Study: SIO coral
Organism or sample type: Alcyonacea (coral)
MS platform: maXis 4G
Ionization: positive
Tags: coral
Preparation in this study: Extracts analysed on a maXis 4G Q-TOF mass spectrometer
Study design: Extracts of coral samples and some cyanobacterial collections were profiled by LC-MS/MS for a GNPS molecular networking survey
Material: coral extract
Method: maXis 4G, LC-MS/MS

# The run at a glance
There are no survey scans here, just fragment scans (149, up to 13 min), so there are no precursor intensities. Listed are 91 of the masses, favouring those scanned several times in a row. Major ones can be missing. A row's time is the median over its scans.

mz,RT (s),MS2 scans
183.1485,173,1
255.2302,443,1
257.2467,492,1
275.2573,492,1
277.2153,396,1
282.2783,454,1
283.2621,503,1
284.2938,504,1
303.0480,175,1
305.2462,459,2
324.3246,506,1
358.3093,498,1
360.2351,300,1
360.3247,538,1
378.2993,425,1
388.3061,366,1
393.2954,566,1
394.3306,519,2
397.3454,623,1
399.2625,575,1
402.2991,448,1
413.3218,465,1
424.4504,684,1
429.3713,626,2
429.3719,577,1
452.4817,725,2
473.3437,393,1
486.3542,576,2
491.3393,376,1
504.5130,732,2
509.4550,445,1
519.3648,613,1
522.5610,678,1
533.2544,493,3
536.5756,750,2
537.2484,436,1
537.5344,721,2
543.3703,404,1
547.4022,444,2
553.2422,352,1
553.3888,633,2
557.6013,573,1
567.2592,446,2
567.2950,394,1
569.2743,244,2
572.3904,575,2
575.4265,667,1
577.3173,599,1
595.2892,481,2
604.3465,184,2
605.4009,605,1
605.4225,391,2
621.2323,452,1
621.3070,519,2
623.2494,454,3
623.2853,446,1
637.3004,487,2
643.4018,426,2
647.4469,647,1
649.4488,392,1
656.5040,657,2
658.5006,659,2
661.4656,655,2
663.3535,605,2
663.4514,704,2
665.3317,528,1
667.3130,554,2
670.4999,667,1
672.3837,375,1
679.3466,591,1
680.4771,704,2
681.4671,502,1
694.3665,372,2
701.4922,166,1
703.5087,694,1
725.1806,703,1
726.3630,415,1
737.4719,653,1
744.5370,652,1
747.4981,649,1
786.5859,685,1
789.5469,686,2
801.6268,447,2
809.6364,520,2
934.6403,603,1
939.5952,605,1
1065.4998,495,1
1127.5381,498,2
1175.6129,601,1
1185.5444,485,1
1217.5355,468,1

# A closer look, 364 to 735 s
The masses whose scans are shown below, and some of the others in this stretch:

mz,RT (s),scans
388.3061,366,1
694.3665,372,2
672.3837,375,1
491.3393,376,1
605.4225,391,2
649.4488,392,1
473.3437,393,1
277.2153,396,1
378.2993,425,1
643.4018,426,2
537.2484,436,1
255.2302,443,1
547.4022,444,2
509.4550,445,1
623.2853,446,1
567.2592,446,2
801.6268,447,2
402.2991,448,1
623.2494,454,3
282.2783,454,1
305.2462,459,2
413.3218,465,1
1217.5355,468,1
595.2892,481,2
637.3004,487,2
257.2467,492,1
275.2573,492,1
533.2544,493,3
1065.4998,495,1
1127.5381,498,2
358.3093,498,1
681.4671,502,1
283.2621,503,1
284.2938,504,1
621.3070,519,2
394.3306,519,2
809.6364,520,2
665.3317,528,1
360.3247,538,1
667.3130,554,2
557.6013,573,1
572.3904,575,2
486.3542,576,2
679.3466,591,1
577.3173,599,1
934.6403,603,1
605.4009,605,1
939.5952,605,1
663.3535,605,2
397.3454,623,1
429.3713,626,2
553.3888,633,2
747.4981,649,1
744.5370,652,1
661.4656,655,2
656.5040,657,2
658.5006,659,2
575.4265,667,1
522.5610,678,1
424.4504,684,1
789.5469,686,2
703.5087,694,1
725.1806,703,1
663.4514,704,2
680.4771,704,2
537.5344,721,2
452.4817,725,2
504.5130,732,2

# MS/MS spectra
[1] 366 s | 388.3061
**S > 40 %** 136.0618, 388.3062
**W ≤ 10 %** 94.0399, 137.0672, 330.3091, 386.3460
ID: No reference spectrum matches. No confident formula.

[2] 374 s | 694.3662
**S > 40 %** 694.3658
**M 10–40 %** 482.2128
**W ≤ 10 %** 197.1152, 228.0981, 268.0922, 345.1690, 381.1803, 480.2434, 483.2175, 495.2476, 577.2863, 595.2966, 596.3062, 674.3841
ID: Likely palmyramide A, CCCC1OC(=O)C(C(C)C)N=C(O)C(C(C)C)N(C)C(=O)C2CCCN2C(=O)C(Cc2ccccc2)OC(=O)C(C)OC(=O)C1(C)C (C36H53N3O9, [M+Na]+).
Chance of each structure for C36H53N3O9 [M+Na]+:
- palmyramide A, CCCC1OC(=O)C(C(C)C)N=C(O)C(C(C)C)N(C)C(=O)C2CCCN2C(=O)C(Cc2ccccc2)OC(=O)C(C)OC(=O)C1(C)C: 0.74
- not listed: 0.26

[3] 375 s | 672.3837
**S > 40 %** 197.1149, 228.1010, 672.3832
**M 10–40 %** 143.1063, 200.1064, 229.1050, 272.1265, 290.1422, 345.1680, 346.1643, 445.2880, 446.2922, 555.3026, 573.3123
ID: Elutes with scan 2, and together they fit one molecule, C36H53N3O9, as [M+Na]+ there and [M+H]+ here. Tentatively palmyramide A, CCCC1OC(=O)C(C(C)C)N=C(O)C(C(C)C)N(C)C(=O)C2CCCN2C(=O)C(Cc2ccccc2)OC(=O)C(C)OC(=O)C1(C)C (C36H53N3O9, [M+H]+). Class: Peptidomimetics.
Chance of each structure for C36H53N3O9 [M+H]+:
- palmyramide A, CCCC1OC(=O)C(C(C)C)N=C(O)C(C(C)C)N(C)C(=O)C2CCCN2C(=O)C(Cc2ccccc2)OC(=O)C(C)OC(=O)C1(C)C: 0.60
- not listed: 0.40

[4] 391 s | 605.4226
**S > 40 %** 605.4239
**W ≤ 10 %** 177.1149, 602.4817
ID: Ion formula C30H62NaO10+; adduct and structure open. This ion alone may not settle the call.

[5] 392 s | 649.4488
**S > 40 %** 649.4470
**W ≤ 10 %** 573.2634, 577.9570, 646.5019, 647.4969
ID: Ion formula C32H66NaO11+; adduct and structure open. This ion alone may not settle the call.

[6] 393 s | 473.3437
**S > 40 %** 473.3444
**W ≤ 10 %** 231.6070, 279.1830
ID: Ion formula C24H50NaO7+; adduct and structure open. This ion alone may not settle the call.

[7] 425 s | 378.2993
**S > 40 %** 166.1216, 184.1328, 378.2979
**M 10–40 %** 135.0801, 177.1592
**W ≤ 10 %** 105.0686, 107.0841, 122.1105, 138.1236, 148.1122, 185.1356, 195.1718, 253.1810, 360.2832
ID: Ion formula C23H40NO3+; adduct and structure open.

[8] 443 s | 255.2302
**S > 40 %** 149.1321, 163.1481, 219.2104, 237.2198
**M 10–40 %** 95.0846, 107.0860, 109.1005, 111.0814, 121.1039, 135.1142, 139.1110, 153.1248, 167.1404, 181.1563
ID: Ion formula C16H31O2+; adduct and structure open. A better scan would help confirm this.

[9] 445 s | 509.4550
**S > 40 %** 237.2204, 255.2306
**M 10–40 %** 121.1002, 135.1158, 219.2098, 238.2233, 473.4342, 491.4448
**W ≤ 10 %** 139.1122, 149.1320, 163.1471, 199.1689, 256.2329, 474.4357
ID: Ion formula C32H61O4+; adduct and structure open.

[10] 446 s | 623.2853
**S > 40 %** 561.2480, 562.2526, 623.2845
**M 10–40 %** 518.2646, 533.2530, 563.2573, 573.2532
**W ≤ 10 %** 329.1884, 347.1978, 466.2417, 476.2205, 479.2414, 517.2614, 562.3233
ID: Best ion formula, uncertain: C36H39N4O6+. Class: Tetrapyrroles and derivatives.

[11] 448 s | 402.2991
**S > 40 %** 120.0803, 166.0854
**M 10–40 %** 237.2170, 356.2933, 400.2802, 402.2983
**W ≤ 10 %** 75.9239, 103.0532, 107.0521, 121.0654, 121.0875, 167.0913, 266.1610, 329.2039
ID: Best ion formula, uncertain: C23H41NNaO3+. A better scan would help confirm this.

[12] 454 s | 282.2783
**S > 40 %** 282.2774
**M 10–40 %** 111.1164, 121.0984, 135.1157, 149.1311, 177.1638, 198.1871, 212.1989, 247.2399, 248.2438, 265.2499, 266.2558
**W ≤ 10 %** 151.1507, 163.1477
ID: Ion formula C18H36NO+; adduct and structure open.

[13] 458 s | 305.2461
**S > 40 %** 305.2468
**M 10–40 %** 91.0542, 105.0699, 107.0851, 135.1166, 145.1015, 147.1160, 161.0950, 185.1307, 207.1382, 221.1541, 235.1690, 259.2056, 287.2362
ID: Ion formula C20H33O2+; adduct and structure open.

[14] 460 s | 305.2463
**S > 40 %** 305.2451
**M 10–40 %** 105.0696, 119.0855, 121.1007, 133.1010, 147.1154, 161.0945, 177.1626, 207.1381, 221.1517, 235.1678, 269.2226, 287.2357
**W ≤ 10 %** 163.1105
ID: Ion formula C20H33O2+; adduct and structure open.

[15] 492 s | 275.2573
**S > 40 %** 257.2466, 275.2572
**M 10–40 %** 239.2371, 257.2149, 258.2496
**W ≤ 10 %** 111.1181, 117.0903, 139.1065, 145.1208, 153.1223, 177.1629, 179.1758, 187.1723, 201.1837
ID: Ion formula C16H35O3+; adduct and structure open. This ion alone may not settle the call.

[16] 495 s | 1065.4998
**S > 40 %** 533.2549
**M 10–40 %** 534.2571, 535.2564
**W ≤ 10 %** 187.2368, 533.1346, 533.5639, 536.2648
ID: Best ion formula, uncertain: C66H65N8O6+. This ion alone may not settle the call. Some main peaks are unassigned, so the spectrum may be mixed.

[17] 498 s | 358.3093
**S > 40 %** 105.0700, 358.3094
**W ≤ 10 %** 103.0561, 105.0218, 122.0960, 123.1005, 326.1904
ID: Ion formula C24H40NO+; adduct and structure open.

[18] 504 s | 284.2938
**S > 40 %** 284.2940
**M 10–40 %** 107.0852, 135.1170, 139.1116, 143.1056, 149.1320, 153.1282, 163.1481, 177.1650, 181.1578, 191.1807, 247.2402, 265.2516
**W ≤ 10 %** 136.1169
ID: Best ion formula, uncertain: C18H38NO+. A better scan would help confirm this.

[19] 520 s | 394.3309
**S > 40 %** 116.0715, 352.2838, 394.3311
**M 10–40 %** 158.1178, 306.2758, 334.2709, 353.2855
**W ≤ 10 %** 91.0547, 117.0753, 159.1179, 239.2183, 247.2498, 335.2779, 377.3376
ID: Best ion formula, uncertain: C24H44NO3+. This ion alone may not settle the call.

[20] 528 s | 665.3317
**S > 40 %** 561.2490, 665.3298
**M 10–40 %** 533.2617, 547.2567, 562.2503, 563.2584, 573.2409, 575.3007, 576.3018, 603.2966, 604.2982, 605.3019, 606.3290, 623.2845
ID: Likely formula C39H44N4O6 ([M+H]+, ion C39H45N4O6+). Class: Tetrapyrroles and derivatives.

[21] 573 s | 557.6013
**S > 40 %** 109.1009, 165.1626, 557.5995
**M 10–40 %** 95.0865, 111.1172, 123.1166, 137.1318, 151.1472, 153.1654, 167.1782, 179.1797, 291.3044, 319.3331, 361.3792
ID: Best ion formula, uncertain: C40H77+.

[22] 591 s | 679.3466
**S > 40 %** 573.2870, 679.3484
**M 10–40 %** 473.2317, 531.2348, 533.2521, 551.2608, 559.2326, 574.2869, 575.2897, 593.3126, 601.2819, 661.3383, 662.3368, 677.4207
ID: Likely formula C40H46N4O6 ([M+H]+, ion C40H47N4O6+).

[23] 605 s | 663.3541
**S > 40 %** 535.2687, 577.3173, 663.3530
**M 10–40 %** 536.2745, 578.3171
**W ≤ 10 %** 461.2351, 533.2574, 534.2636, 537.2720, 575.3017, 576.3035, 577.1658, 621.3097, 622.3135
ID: Level 4: C38H43FN8O2 | [M+H]+.

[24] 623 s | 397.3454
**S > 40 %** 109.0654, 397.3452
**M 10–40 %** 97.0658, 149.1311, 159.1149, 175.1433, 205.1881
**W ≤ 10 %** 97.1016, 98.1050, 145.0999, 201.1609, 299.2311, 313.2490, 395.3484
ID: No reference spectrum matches. No confident formula. Small ions: 149.1311 C11H17+, 145.0999 C11H13+, 97.1016 C7H13+.

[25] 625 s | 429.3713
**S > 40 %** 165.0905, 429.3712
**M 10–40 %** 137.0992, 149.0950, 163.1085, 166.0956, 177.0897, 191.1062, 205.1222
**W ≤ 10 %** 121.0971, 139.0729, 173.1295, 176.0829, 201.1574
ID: Ion formula C29H49O2+; adduct and structure open.

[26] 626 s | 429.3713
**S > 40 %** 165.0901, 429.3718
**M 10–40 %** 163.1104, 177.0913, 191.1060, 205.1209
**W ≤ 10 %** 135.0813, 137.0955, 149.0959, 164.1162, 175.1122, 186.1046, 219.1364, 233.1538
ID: Ion formula C29H49O2+; adduct and structure open.

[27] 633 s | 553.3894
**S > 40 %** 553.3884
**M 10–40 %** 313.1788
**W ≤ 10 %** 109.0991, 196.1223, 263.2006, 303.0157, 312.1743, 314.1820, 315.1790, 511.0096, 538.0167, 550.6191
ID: Best ion formula, uncertain: C30H58NaO5S+.
Chance of each structure for C30H58O5S [M+Na]+:
- Didodecyl 3,3'-sulphinylbispropionate, CCCCCCCCCCCCOC(=O)CC[S+]([O-])CCC(=O)OCCCCCCCCCCCC: 0.37
- not listed: 0.63

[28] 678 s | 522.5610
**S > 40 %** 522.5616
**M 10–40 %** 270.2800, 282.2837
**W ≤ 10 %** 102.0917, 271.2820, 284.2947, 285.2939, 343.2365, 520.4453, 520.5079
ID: Best ion formula, uncertain: C35H72NO+.

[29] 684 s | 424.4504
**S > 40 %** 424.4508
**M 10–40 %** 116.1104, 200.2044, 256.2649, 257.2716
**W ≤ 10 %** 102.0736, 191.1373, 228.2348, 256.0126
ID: Best ion formula, uncertain: C28H58NO+.

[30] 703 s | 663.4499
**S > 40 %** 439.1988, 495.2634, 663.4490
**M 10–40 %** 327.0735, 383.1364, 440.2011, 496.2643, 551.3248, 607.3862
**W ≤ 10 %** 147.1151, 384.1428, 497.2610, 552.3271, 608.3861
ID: Putatively Tris(2,4-di-tert-butylphenyl)phosphate (C42H63O4P, [M+H]+): CC(C)(C)c1ccc(OP(=O)(Oc2ccc(C(C)(C)C)cc2C(C)(C)C)Oc2ccc(C(C)(C)C)cc2C(C)(C)C)c(C(C)(C)C)c1. Belongs to Organic acids and derivatives / Organic phosphoric acids and derivatives.

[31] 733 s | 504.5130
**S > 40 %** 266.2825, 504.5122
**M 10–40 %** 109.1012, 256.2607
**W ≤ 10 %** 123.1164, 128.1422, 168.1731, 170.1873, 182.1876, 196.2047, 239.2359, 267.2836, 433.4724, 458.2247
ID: Best ion formula, uncertain: C34H66NO+. A better scan would help confirm this.
Chance of each structure:
- N-[(9Z,12Z)-octadeca-9,12-dienyl]hexadecanamide, CCCCCC=CCC=CCCCCCCCCNC(=O)CCCCCCCCCCCCCCC as [M+H]+: 0.25
- N-[(E,2S,3R)-3-hydroxyoctadec-4-en-2-yl]hexadecanamide, CCCCCCCCCCCCCC=CC(O)C(C)NC(=O)CCCCCCCCCCCCCCC as [M+H-H2O]+: 0.17
- not listed: 0.58

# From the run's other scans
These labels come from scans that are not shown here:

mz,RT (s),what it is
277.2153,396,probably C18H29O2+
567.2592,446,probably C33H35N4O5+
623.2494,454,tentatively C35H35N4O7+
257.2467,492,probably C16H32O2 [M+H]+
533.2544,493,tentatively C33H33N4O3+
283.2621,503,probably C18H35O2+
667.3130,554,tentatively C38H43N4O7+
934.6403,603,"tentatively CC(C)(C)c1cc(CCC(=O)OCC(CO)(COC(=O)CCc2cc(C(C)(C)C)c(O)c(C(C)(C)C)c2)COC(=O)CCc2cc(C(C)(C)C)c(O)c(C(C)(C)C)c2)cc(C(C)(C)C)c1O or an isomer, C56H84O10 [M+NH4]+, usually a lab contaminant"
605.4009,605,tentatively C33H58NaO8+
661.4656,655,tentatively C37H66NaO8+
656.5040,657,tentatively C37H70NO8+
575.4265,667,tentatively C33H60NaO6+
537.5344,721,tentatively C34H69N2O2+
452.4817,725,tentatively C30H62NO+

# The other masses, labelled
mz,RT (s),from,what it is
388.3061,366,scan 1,unassigned
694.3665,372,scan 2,"likely palmyramide A, C36H53N3O9 [M+Na]+"
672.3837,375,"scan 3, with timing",probably [M+H]+ of the molecule that gives 694.3665 (likely palmyramide A)
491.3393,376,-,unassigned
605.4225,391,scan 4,probably C30H62NaO10+
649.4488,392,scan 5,probably C32H66NaO11+
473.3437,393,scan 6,probably C24H50NaO7+
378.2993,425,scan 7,C23H40NO3+
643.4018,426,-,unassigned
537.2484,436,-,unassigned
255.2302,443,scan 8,probably C16H31O2+
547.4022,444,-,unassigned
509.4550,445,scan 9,C32H61O4+
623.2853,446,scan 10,tentatively C36H39N4O6+
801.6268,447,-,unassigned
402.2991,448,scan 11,tentatively C23H41NNaO3+
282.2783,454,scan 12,probably C18H36NO+
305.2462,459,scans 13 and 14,C20H33O2+
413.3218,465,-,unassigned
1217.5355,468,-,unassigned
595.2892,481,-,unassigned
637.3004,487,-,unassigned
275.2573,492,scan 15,probably C16H35O3+
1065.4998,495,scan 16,tentatively C66H65N8O6+ (the spectrum may be mixed)
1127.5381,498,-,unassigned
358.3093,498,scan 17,C24H40NO+
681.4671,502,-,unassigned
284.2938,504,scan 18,tentatively C18H38NO+
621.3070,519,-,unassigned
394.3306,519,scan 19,tentatively C24H44NO3+
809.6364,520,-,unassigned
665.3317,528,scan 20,probably C39H44N4O6 [M+H]+
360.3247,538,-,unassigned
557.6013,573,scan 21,tentatively C40H77+
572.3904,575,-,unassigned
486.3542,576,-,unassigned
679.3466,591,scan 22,probably C40H46N4O6 [M+H]+
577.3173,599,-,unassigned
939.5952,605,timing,"probably [M+Na]+ of the molecule that gives 934.6403 (C56H84O10), usually a lab contaminant"
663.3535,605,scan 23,probably C38H43FN8O2 [M+H]+
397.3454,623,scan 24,unassigned
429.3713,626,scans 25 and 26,C29H49O2+
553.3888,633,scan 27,tentatively C30H58NaO5S+
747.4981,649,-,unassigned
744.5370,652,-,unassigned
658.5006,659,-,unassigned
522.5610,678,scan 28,tentatively C35H72NO+
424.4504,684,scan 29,tentatively C28H58NO+
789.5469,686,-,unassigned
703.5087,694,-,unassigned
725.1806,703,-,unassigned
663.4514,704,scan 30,"putatively Tris(2,4-di-tert-butylphenyl)phosphate, C42H63O4P [M+H]+, usually a lab contaminant"
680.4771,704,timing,"probably [M+NH4]+ of the molecule that gives 663.4514 (putatively Tris(2,4-di-tert-butylphenyl)phosphate), usually a lab contaminant"
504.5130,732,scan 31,tentatively C34H66NO+

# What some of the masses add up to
- At 372 s, 2 masses probably come from one molecule, likely palmyramide A (C36H53N3O9): 694.3665 [M+Na]+ and 672.3837 [M+H]+.
- At 603 s, 2 masses probably come from one molecule, tentatively CC(C)(C)c1cc(CCC(=O)OCC(CO)(COC(=O)CCc2cc(C(C)(C)C)c(O)c(C(C)(C)C)c2)COC(=O)CCc2cc(C(C)(C)C)c(O)c(C(C)(C)C)c2)cc(C(C)(C)C)c1O or an isomer (C56H84O10), usually a lab contaminant: 934.6403 [M+NH4]+ and 939.5952 [M+Na]+.
- At 704 s, 2 masses probably come from one molecule, putatively Tris(2,4-di-tert-butylphenyl)phosphate (C42H63O4P), usually a lab contaminant: 663.4514 [M+H]+ and 680.4771 [M+NH4]+.